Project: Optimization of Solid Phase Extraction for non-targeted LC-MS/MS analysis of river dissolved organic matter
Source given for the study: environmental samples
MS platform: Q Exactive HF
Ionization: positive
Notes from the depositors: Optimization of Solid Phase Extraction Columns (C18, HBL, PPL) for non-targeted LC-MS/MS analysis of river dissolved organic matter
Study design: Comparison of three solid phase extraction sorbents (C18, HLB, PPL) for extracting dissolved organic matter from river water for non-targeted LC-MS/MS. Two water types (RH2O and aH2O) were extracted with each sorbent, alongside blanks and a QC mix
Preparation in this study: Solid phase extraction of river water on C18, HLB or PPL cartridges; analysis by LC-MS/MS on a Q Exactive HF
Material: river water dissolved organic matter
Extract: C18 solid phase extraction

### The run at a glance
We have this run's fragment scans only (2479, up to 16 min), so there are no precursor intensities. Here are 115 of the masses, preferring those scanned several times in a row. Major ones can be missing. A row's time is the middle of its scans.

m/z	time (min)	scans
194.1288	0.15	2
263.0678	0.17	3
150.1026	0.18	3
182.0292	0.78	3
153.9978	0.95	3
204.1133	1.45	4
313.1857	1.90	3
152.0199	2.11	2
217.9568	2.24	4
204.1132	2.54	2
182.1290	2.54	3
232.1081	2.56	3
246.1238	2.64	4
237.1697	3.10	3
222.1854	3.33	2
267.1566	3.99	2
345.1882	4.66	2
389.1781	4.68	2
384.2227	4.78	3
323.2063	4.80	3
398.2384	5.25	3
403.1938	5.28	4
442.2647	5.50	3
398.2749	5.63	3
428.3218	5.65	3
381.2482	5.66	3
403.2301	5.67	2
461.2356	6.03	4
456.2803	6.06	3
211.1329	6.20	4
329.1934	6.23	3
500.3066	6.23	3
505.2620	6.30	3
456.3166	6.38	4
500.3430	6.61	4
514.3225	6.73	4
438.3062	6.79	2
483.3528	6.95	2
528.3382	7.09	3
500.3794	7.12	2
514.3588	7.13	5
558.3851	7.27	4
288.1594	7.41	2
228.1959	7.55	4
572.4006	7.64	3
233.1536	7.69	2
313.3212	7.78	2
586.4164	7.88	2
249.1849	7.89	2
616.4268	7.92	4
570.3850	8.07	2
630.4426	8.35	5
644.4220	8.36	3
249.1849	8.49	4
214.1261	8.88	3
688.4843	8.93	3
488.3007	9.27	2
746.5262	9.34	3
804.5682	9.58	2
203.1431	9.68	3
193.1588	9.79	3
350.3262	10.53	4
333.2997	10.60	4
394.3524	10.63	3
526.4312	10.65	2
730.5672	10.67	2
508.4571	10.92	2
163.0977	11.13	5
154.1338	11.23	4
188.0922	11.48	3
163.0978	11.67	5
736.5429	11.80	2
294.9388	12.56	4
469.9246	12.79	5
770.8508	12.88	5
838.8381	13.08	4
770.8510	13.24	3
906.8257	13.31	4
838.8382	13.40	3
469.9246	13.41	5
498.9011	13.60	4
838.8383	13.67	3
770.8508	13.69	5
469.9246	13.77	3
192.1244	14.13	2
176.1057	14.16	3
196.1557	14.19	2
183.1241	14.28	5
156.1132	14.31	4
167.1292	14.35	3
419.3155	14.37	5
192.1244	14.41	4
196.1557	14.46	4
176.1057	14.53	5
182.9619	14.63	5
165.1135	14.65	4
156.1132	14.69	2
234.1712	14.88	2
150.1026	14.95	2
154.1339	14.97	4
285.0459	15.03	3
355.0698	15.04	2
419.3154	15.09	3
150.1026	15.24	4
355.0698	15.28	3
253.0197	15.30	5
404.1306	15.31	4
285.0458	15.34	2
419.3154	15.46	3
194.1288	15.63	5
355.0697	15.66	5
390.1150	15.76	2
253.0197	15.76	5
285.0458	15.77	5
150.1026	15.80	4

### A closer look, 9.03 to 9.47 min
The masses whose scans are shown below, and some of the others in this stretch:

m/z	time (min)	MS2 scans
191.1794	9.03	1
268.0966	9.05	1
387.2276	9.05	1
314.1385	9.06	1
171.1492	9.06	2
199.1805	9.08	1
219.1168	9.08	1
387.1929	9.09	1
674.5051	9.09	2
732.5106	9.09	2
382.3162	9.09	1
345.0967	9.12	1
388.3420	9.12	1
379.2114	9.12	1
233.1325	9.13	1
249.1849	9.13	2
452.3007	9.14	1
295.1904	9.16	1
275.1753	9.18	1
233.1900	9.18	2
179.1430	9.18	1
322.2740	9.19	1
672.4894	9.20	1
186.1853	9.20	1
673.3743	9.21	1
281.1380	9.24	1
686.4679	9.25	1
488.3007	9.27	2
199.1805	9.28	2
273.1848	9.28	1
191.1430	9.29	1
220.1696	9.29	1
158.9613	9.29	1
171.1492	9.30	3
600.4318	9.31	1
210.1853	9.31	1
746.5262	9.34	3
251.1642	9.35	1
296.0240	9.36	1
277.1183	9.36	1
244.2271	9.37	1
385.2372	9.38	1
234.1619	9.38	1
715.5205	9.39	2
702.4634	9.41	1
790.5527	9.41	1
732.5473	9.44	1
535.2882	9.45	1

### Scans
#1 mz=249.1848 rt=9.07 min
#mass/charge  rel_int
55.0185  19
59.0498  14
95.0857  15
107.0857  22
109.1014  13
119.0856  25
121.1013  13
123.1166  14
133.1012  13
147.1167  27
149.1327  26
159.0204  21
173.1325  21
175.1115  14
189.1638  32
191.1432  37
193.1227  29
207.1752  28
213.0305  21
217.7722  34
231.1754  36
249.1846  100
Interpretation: The ion is C16H25O2+.
Peaks: 249.1846 = precursor; 231.1754 = C16H23O+ loss of H2O; 207.1752 = C14H23O+ loss of C2H2O; 193.1227 = C12H17O2+ loss of C4H8; 191.1432 = C13H19O+ loss of C3H6O; 189.1638 = C14H21+ loss of C2H4O2; 175.1115 = C12H15O+ loss of C4H10O; 173.1325 = C13H17+ loss of C3H8O2; 149.1327 = C11H17+ loss of C5H8O2; 147.1167 = C11H15+ loss of C5H10O2; 133.1012 = C10H13+ loss of C6H12O2; 123.1166 = C9H15+ loss of C7H10O2; 121.1013 = C9H13+ loss of C7H12O2; 119.0856 = C9H11+ loss of C7H14O2; 109.1014 = C8H13+ loss of C8H12O2; 107.0857 = C8H11+ loss of C8H14O2; 95.0857 = C7H11+ loss of C9H14O2; 59.0498 = C3H7O+ loss of C13H18O; 55.0185 = C3H3O+ loss of C13H22O

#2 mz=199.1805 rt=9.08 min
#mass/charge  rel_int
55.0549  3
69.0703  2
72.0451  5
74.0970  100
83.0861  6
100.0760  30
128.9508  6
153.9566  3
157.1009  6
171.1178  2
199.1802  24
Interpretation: C11H23N2O+; most likely C11H22N2O as [M+H]+. No structure assigned. Class: Organic carbonic acids and derivatives.
Structure candidates for C11H22N2O [M+H]+, most likely first: 3-cyclohexyl-1,1-diethylurea, CCN(CC)C(=O)NC1CCCCC1: 0.20; other: 0.80
Peaks: 199.1802 = precursor; 100.0760 = C5H10NO+ loss of C6H13N; 83.0861 = C6H11+ loss of C5H12N2O; 74.0970 = C4H12N+ loss of C7H11NO; 72.0451 = C3H6NO+ loss of C8H17N

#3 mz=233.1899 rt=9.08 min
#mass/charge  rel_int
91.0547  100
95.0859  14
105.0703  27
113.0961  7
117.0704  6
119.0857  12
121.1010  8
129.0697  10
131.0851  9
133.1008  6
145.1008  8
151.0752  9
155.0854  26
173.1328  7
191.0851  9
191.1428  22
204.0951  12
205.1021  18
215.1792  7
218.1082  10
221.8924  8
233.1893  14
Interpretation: The ion is C16H25O+.
Peaks: 233.1893 = precursor; 215.1792 = C16H23+ loss of H2O; 191.1428 = C13H19O+ loss of C3H6; 173.1328 = C13H17+ loss of C3H8O; 145.1008 = C11H13+ loss of C5H12O; 133.1008 = C10H13+ loss of C6H12O; 131.0851 = C10H11+ loss of C6H14O; 121.1010 = C9H13+ loss of C7H12O; 119.0857 = C9H11+ loss of C7H14O; 117.0704 = C9H9+ loss of C7H16O; 113.0961 = C7H13O+ loss of C9H12; 105.0703 = C8H9+ loss of C8H16O; 95.0859 = C7H11+ loss of C9H14O; 91.0547 = C7H7+ loss of C9H18O

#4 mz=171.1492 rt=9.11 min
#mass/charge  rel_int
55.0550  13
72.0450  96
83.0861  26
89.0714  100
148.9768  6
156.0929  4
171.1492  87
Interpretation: C9H19N2O+; most likely C9H18N2O as [M+H]+. No structure assigned.
Structure candidates for C9H18N2O [M+H]+, most likely first: 3-Cyclohexyl-1,1-dimethylurea, CN(C)C(=O)NC1CCCCC1: 0.24; other: 0.76
Peaks: 171.1492 = precursor; 89.0714 = C3H9N2O+ loss of C6H10; 83.0861 = C6H11+ loss of C3H8N2O; 72.0450 = C3H6NO+ loss of C6H13N; 55.0550 = C4H7+ loss of C5H12N2O

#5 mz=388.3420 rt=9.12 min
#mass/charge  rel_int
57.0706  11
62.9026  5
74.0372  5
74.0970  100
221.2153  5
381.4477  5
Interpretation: Best ion formula, uncertain: C22H46NO4+.
Peaks: 74.0970 = C4H12N+; 57.0706 = C4H9+

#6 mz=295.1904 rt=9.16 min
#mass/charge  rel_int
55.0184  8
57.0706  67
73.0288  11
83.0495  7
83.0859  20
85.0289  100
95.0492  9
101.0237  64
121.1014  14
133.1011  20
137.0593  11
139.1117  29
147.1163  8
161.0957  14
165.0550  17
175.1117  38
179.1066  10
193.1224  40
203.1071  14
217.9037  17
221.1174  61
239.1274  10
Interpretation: C17H27O4+; most likely C17H26O4 as [M+H]+. No structure assigned.
Peaks: 239.1274 = C13H19O4+ loss of C4H8; 221.1174 = C13H17O3+ loss of C4H10O; 193.1224 = C12H17O2+ loss of C5H10O2; 179.1066 = C11H15O2+ loss of C6H12O2; 175.1117 = C12H15O+ loss of C5H12O3; 165.0550 = C9H9O3+ loss of C8H18O; 161.0957 = C11H13O+ loss of C6H14O3; 147.1163 = C11H15+ loss of C6H12O4; 139.1117 = C9H15O+ loss of C8H12O3; 137.0593 = C8H9O2+ loss of C9H18O2; 133.1011 = C10H13+ loss of C7H14O4; 121.1014 = C9H13+ loss of C8H14O4; 101.0237 = C4H5O3+ loss of C13H22O; 95.0492 = C6H7O+; 85.0289 = C4H5O2+; 83.0859 = C6H11+; 83.0495 = C5H7O+; 73.0288 = C3H5O2+; 57.0706 = C4H9+; 55.0184 = C3H3O+

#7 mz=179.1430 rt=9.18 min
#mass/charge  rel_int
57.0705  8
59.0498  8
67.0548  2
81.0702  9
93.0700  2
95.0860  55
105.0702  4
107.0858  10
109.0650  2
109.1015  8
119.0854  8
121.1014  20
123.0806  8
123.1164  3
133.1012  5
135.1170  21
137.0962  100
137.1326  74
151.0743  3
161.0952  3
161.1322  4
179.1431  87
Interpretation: C12H19O+; most likely C12H18O as [M+H]+. No structure assigned.
Peaks: 179.1431 = precursor; 161.1322 = C12H17+ loss of H2O; 137.1326 = C10H17+ loss of C2H2O; 137.0962 = C9H13O+ loss of C3H6; 135.1170 = C10H15+ loss of C2H4O; 133.1012 = C10H13+ loss of C2H6O; 123.0806 = C8H11O+ loss of C4H8; 121.1014 = C9H13+ loss of C3H6O; 119.0854 = C9H11+ loss of C3H8O; 109.1015 = C8H13+ loss of C4H6O; 107.0858 = C8H11+ loss of C4H8O; 95.0860 = C7H11+ loss of C5H8O; 81.0702 = C6H9+ loss of C6H10O; 59.0498 = C3H7O+ loss of C9H12; 57.0705 = C4H9+ loss of C8H10O

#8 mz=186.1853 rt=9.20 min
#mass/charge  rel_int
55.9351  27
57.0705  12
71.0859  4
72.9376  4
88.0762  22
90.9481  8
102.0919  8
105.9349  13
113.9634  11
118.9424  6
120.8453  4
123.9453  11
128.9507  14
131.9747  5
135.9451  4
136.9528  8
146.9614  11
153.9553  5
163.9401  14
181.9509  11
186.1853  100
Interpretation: C11H24NO+; most likely C11H23NO as [M+H]+. No structure assigned.

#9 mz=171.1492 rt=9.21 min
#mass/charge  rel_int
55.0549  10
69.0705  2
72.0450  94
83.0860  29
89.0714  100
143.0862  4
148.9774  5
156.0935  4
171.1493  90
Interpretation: C9H19N2O+; most likely C9H18N2O as [M+H]+. No structure assigned.
Structure candidates for C9H18N2O [M+H]+, most likely first: 3-Cyclohexyl-1,1-dimethylurea, CN(C)C(=O)NC1CCCCC1: 0.24; other: 0.76
Peaks: 171.1493 = precursor; 89.0714 = C3H9N2O+ loss of C6H10; 83.0860 = C6H11+ loss of C3H8N2O; 72.0450 = C3H6NO+ loss of C6H13N; 55.0549 = C4H7+ loss of C5H12N2O

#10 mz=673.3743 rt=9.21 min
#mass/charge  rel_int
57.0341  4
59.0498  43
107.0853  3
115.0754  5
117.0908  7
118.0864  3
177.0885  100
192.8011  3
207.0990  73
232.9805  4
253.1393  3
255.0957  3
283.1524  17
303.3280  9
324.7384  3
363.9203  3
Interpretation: Fragments with one fitting formula: 117.0908 C6H13O2+, 115.0754 C6H11O2+. No confident formula. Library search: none.

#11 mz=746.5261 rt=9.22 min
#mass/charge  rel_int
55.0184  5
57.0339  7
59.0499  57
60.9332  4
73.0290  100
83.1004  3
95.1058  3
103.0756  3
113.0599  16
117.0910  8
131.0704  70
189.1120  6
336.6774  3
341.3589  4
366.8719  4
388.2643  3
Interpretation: Tentatively CC(O)COC(C)COC(C)COC(C)COC(C)COC(C)COC(C)COC(C)COC(C)COC(C)COC(C)COCCC(=O)O (C36H72O14, [M+NH4]+).
Structure candidates for C36H72O14 [M+NH4]+, most likely first: CC(O)COC(C)COC(C)COC(C)COC(C)COC(C)COC(C)COC(C)COC(C)COC(C)COC(C)COCCC(=O)O: 0.66; other: 0.34
Peaks: 189.1120 = C9H17O4+; 131.0704 = C6H11O3+; 117.0910 = C6H13O2+; 113.0599 = C6H9O2+; 73.0290 = C3H5O2+; 59.0499 = C3H7O+; 57.0339 = C3H5O+; 55.0184 = C3H3O+

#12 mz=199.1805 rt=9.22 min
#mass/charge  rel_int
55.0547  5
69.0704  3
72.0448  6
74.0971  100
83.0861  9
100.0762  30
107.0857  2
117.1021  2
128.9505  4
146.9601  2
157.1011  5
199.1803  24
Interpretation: C11H23N2O+; most likely C11H22N2O as [M+H]+. No structure assigned. Class: Organic carbonic acids and derivatives.
Structure candidates for C11H22N2O [M+H]+, most likely first: 3-cyclohexyl-1,1-diethylurea, CCN(CC)C(=O)NC1CCCCC1: 0.20; other: 0.80
Peaks: 199.1803 = precursor; 100.0762 = C5H10NO+ loss of C6H13N; 83.0861 = C6H11+ loss of C5H12N2O; 74.0971 = C4H12N+ loss of C7H11NO; 72.0448 = C3H6NO+ loss of C8H17N; 55.0547 = C4H7+ loss of C7H16N2O

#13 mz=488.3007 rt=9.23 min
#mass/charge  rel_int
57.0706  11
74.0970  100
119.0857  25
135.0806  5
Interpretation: Fragments with one fitting formula: 135.0806 C9H11O+, 119.0857 C9H11+. No confident formula. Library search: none.

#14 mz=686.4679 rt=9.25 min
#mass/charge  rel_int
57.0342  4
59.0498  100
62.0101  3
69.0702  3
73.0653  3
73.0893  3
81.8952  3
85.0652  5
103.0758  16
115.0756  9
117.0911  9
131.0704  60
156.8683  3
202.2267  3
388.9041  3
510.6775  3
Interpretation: C33H68NO13+; most likely C33H64O13 as [M+NH4]+. No structure assigned.
Peaks: 131.0704 = C6H11O3+; 117.0911 = C6H13O2+; 115.0756 = C6H11O2+; 103.0758 = C5H11O2+; 85.0652 = C5H9O+; 59.0498 = C3H7O+; 57.0342 = C3H5O+

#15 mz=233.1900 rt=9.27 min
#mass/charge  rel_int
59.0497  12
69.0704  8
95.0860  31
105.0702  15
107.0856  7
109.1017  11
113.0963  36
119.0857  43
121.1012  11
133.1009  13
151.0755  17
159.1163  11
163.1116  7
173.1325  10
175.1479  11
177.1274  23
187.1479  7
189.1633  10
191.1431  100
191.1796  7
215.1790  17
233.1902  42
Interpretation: The ion is C16H25O+.
Peaks: 233.1902 = precursor; 215.1790 = C16H23+ loss of H2O; 191.1796 = C14H23+ loss of C2H2O; 191.1431 = C13H19O+ loss of C3H6; 189.1633 = C14H21+ loss of C2H4O; 187.1479 = C14H19+ loss of C2H6O; 177.1274 = C12H17O+ loss of C4H8; 175.1479 = C13H19+ loss of C3H6O; 173.1325 = C13H17+ loss of C3H8O; 163.1116 = C11H15O+ loss of C5H10; 159.1163 = C12H15+ loss of C4H10O; 133.1009 = C10H13+ loss of C6H12O; 121.1012 = C9H13+ loss of C7H12O; 119.0857 = C9H11+ loss of C7H14O; 113.0963 = C7H13O+ loss of C9H12; 109.1017 = C8H13+ loss of C8H12O; 107.0856 = C8H11+ loss of C8H14O; 105.0702 = C8H9+ loss of C8H16O; 95.0860 = C7H11+ loss of C9H14O; 69.0704 = C5H9+ loss of C11H16O; 59.0497 = C3H7O+ loss of C13H18

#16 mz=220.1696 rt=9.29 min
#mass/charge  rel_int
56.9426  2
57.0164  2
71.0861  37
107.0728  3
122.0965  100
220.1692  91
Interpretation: C14H22NO+; most likely C14H21NO as [M+H]+. No structure assigned. Class: Benzene and substituted derivatives.
Structure candidates for C14H21NO [M+H]+, most likely first: N-(3,5-dimethylphenyl)-2-ethylbutanamide, CCC(CC)C(=O)Nc1cc(C)cc(C)c1: 0.13; N-(2,6-dimethylphenyl)-2,3-dimethylbutanamide, Cc1cccc(C)c1NC(=O)C(C)C(C)C: 0.06; N-(2,4-dimethylphenyl)-2-ethylbutanamide, CCC(CC)C(=O)Nc1ccc(C)cc1C: 0.05; other: 0.76
Peaks: 220.1692 = precursor; 122.0965 = C8H12N+ loss of C6H10O; 71.0861 = C5H11+ loss of C9H11NO

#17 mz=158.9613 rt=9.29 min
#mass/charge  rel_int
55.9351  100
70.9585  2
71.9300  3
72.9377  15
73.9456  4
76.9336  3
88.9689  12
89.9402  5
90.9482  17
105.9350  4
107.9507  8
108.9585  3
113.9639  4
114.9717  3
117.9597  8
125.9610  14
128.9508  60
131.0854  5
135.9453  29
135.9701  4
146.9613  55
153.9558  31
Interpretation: Likely salt cluster ion.

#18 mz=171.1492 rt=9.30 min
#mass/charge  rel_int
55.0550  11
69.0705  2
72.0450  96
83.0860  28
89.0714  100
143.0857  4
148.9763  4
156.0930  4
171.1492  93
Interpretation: C9H19N2O+; most likely C9H18N2O as [M+H]+. No structure assigned.
Structure candidates for C9H18N2O [M+H]+, most likely first: 3-Cyclohexyl-1,1-dimethylurea, CN(C)C(=O)NC1CCCCC1: 0.24; other: 0.76
Peaks: 171.1492 = precursor; 89.0714 = C3H9N2O+ loss of C6H10; 83.0860 = C6H11+ loss of C3H8N2O; 72.0450 = C3H6NO+ loss of C6H13N; 55.0550 = C4H7+ loss of C5H12N2O

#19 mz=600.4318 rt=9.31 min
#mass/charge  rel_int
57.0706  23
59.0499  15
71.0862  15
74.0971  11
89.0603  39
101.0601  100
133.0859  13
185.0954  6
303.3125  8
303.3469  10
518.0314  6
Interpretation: Best ion formula, uncertain: C29H62NO11+. The call may need more than this one scan.
Structure candidates for C29H58O11 [M+NH4]+, most likely first: CCCCCCCCCCOCCOCCOCCOCCOCCOCCOCCOCCOCCC(=O)O: 0.24; CCCCCCCCCCOCCOCCOCCOCCOCCOCCOCCOCCOCC(=O)OC: 0.05; other: 0.71
Peaks: 185.0954 = C13H13O+; 133.0859 = C6H13O3+; 101.0601 = C5H9O2+; 89.0603 = C4H9O2+; 71.0862 = C5H11+; 59.0499 = C3H7O+; 57.0706 = C4H9+

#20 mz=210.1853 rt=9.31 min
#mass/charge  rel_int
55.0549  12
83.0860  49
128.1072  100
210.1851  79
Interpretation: The ion is C13H24NO+.
Structure candidates for C13H23NO [M+H]+, most likely first: N,N-dicyclohexylformamide, O=CN(C1CCCCC1)C1CCCCC1: 0.22; N-cyclohexylcyclohexanecarboxamide, O=C(NC1CCCCC1)C1CCCCC1: 0.05; other: 0.73
Peaks: 210.1851 = precursor; 128.1072 = C7H14NO+ loss of C6H10; 83.0860 = C6H11+ loss of C7H13NO; 55.0549 = C4H7+ loss of C9H17NO

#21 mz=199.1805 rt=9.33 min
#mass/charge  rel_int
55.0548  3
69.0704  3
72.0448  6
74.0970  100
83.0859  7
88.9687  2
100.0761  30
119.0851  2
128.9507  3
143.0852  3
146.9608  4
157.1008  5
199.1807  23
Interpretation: C11H23N2O+; most likely C11H22N2O as [M+H]+. No structure assigned.
Structure candidates for C11H22N2O [M+H]+, most likely first: 3-cyclohexyl-1,1-diethylurea, CCN(CC)C(=O)NC1CCCCC1: 0.20; other: 0.80
Peaks: 199.1807 = precursor; 100.0761 = C5H10NO+ loss of C6H13N; 83.0859 = C6H11+ loss of C5H12N2O; 74.0970 = C4H12N+ loss of C7H11NO; 72.0448 = C3H6NO+ loss of C8H17N

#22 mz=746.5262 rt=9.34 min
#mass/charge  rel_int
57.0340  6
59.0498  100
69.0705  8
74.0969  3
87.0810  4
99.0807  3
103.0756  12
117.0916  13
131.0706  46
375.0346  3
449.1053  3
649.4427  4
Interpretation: C36H76NO14+; most likely C36H72O14 as [M+NH4]+. No structure assigned. Class: Organooxygen compounds.
Structure candidates for C36H72O14 [M+NH4]+, most likely first: CC(O)COC(C)COC(C)COC(C)COC(C)COC(C)COC(C)COC(C)COC(C)COC(C)COC(C)COCCC(=O)O: 0.15; other: 0.85
Peaks: 131.0706 = C6H11O3+; 117.0916 = C6H13O2+; 103.0756 = C5H11O2+; 87.0810 = C5H11O+; 69.0705 = C5H9+; 59.0498 = C3H7O+; 57.0340 = C3H5O+

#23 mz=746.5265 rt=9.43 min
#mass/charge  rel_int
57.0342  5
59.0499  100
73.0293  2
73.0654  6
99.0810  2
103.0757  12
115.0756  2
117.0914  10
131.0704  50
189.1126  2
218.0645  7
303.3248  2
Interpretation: C36H76NO14+; most likely C36H72O14 as [M+NH4]+. No structure assigned.
Structure candidates for C36H72O14 [M+NH4]+, most likely first: CC(O)COC(C)COC(C)COC(C)COC(C)COC(C)COC(C)COC(C)COC(C)COC(C)COC(C)COCCC(=O)O: 0.16; other: 0.84
Peaks: 131.0704 = C6H11O3+; 117.0914 = C6H13O2+; 103.0757 = C5H11O2+; 73.0654 = C4H9O+; 59.0499 = C3H7O+; 57.0342 = C3H5O+

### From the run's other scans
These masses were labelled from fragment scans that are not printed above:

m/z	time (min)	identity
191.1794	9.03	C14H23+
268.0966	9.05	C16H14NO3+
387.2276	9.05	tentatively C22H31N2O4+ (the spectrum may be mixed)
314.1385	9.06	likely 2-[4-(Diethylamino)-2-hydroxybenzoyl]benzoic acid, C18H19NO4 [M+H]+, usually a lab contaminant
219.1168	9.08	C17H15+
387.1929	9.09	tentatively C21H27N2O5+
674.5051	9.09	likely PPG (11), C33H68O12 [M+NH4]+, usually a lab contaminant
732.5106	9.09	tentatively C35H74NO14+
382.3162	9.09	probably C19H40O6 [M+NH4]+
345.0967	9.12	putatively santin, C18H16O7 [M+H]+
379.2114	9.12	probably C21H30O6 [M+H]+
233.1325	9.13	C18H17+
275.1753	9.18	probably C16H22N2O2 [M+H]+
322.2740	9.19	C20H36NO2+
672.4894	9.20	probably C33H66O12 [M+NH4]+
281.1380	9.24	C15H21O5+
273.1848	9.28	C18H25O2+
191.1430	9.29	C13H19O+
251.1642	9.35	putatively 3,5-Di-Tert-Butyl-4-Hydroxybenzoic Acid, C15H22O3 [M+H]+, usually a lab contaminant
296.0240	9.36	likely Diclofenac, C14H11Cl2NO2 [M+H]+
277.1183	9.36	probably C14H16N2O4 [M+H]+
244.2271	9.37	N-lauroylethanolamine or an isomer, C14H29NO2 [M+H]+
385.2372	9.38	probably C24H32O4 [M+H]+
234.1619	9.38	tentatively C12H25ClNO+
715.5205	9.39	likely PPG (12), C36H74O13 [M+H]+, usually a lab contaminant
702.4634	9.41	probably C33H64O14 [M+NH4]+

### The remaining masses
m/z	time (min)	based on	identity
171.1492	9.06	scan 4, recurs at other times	probably C9H18N2O [M+H]+ (perhaps background, or a peak's tail)
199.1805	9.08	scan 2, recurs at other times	probably C11H22N2O [M+H]+ (perhaps background, or a peak's tail)
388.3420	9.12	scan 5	tentatively C22H46NO4+
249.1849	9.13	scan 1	C16H25O2+
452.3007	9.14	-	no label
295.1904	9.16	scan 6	probably C17H26O4 [M+H]+
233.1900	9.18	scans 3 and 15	C16H25O+
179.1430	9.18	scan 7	probably C12H18O [M+H]+
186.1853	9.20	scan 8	probably C11H23NO [M+H]+
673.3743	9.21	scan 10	no label
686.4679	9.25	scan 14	probably C33H64O13 [M+NH4]+
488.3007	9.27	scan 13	no label
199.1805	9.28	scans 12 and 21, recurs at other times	probably C11H22N2O [M+H]+ (perhaps background, or a peak's tail)
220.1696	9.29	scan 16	probably C14H21NO [M+H]+
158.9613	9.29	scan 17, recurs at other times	probably a salt cluster ion (perhaps background, or a peak's tail)
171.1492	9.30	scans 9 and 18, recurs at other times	probably C9H18N2O [M+H]+ (perhaps background, or a peak's tail)
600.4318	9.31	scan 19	tentatively C29H62NO11+
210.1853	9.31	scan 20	C13H24NO+
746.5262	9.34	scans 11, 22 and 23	tentatively CC(O)COC(C)COC(C)COC(C)COC(C)COC(C)COC(C)COC(C)COC(C)COC(C)COC(C)COCCC(=O)O, C36H72O14 [M+NH4]+, usually a lab contaminant
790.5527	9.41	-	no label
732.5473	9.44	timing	probably [M+NH4]+ of the molecule that gives 715.5205 (likely PPG (12)), usually a lab contaminant
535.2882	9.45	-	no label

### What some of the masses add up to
- At 9.39 min, 2 masses probably come from one molecule, likely PPG (12) (C36H74O13), usually a lab contaminant: 715.5205 [M+H]+ and 732.5473 [M+NH4]+.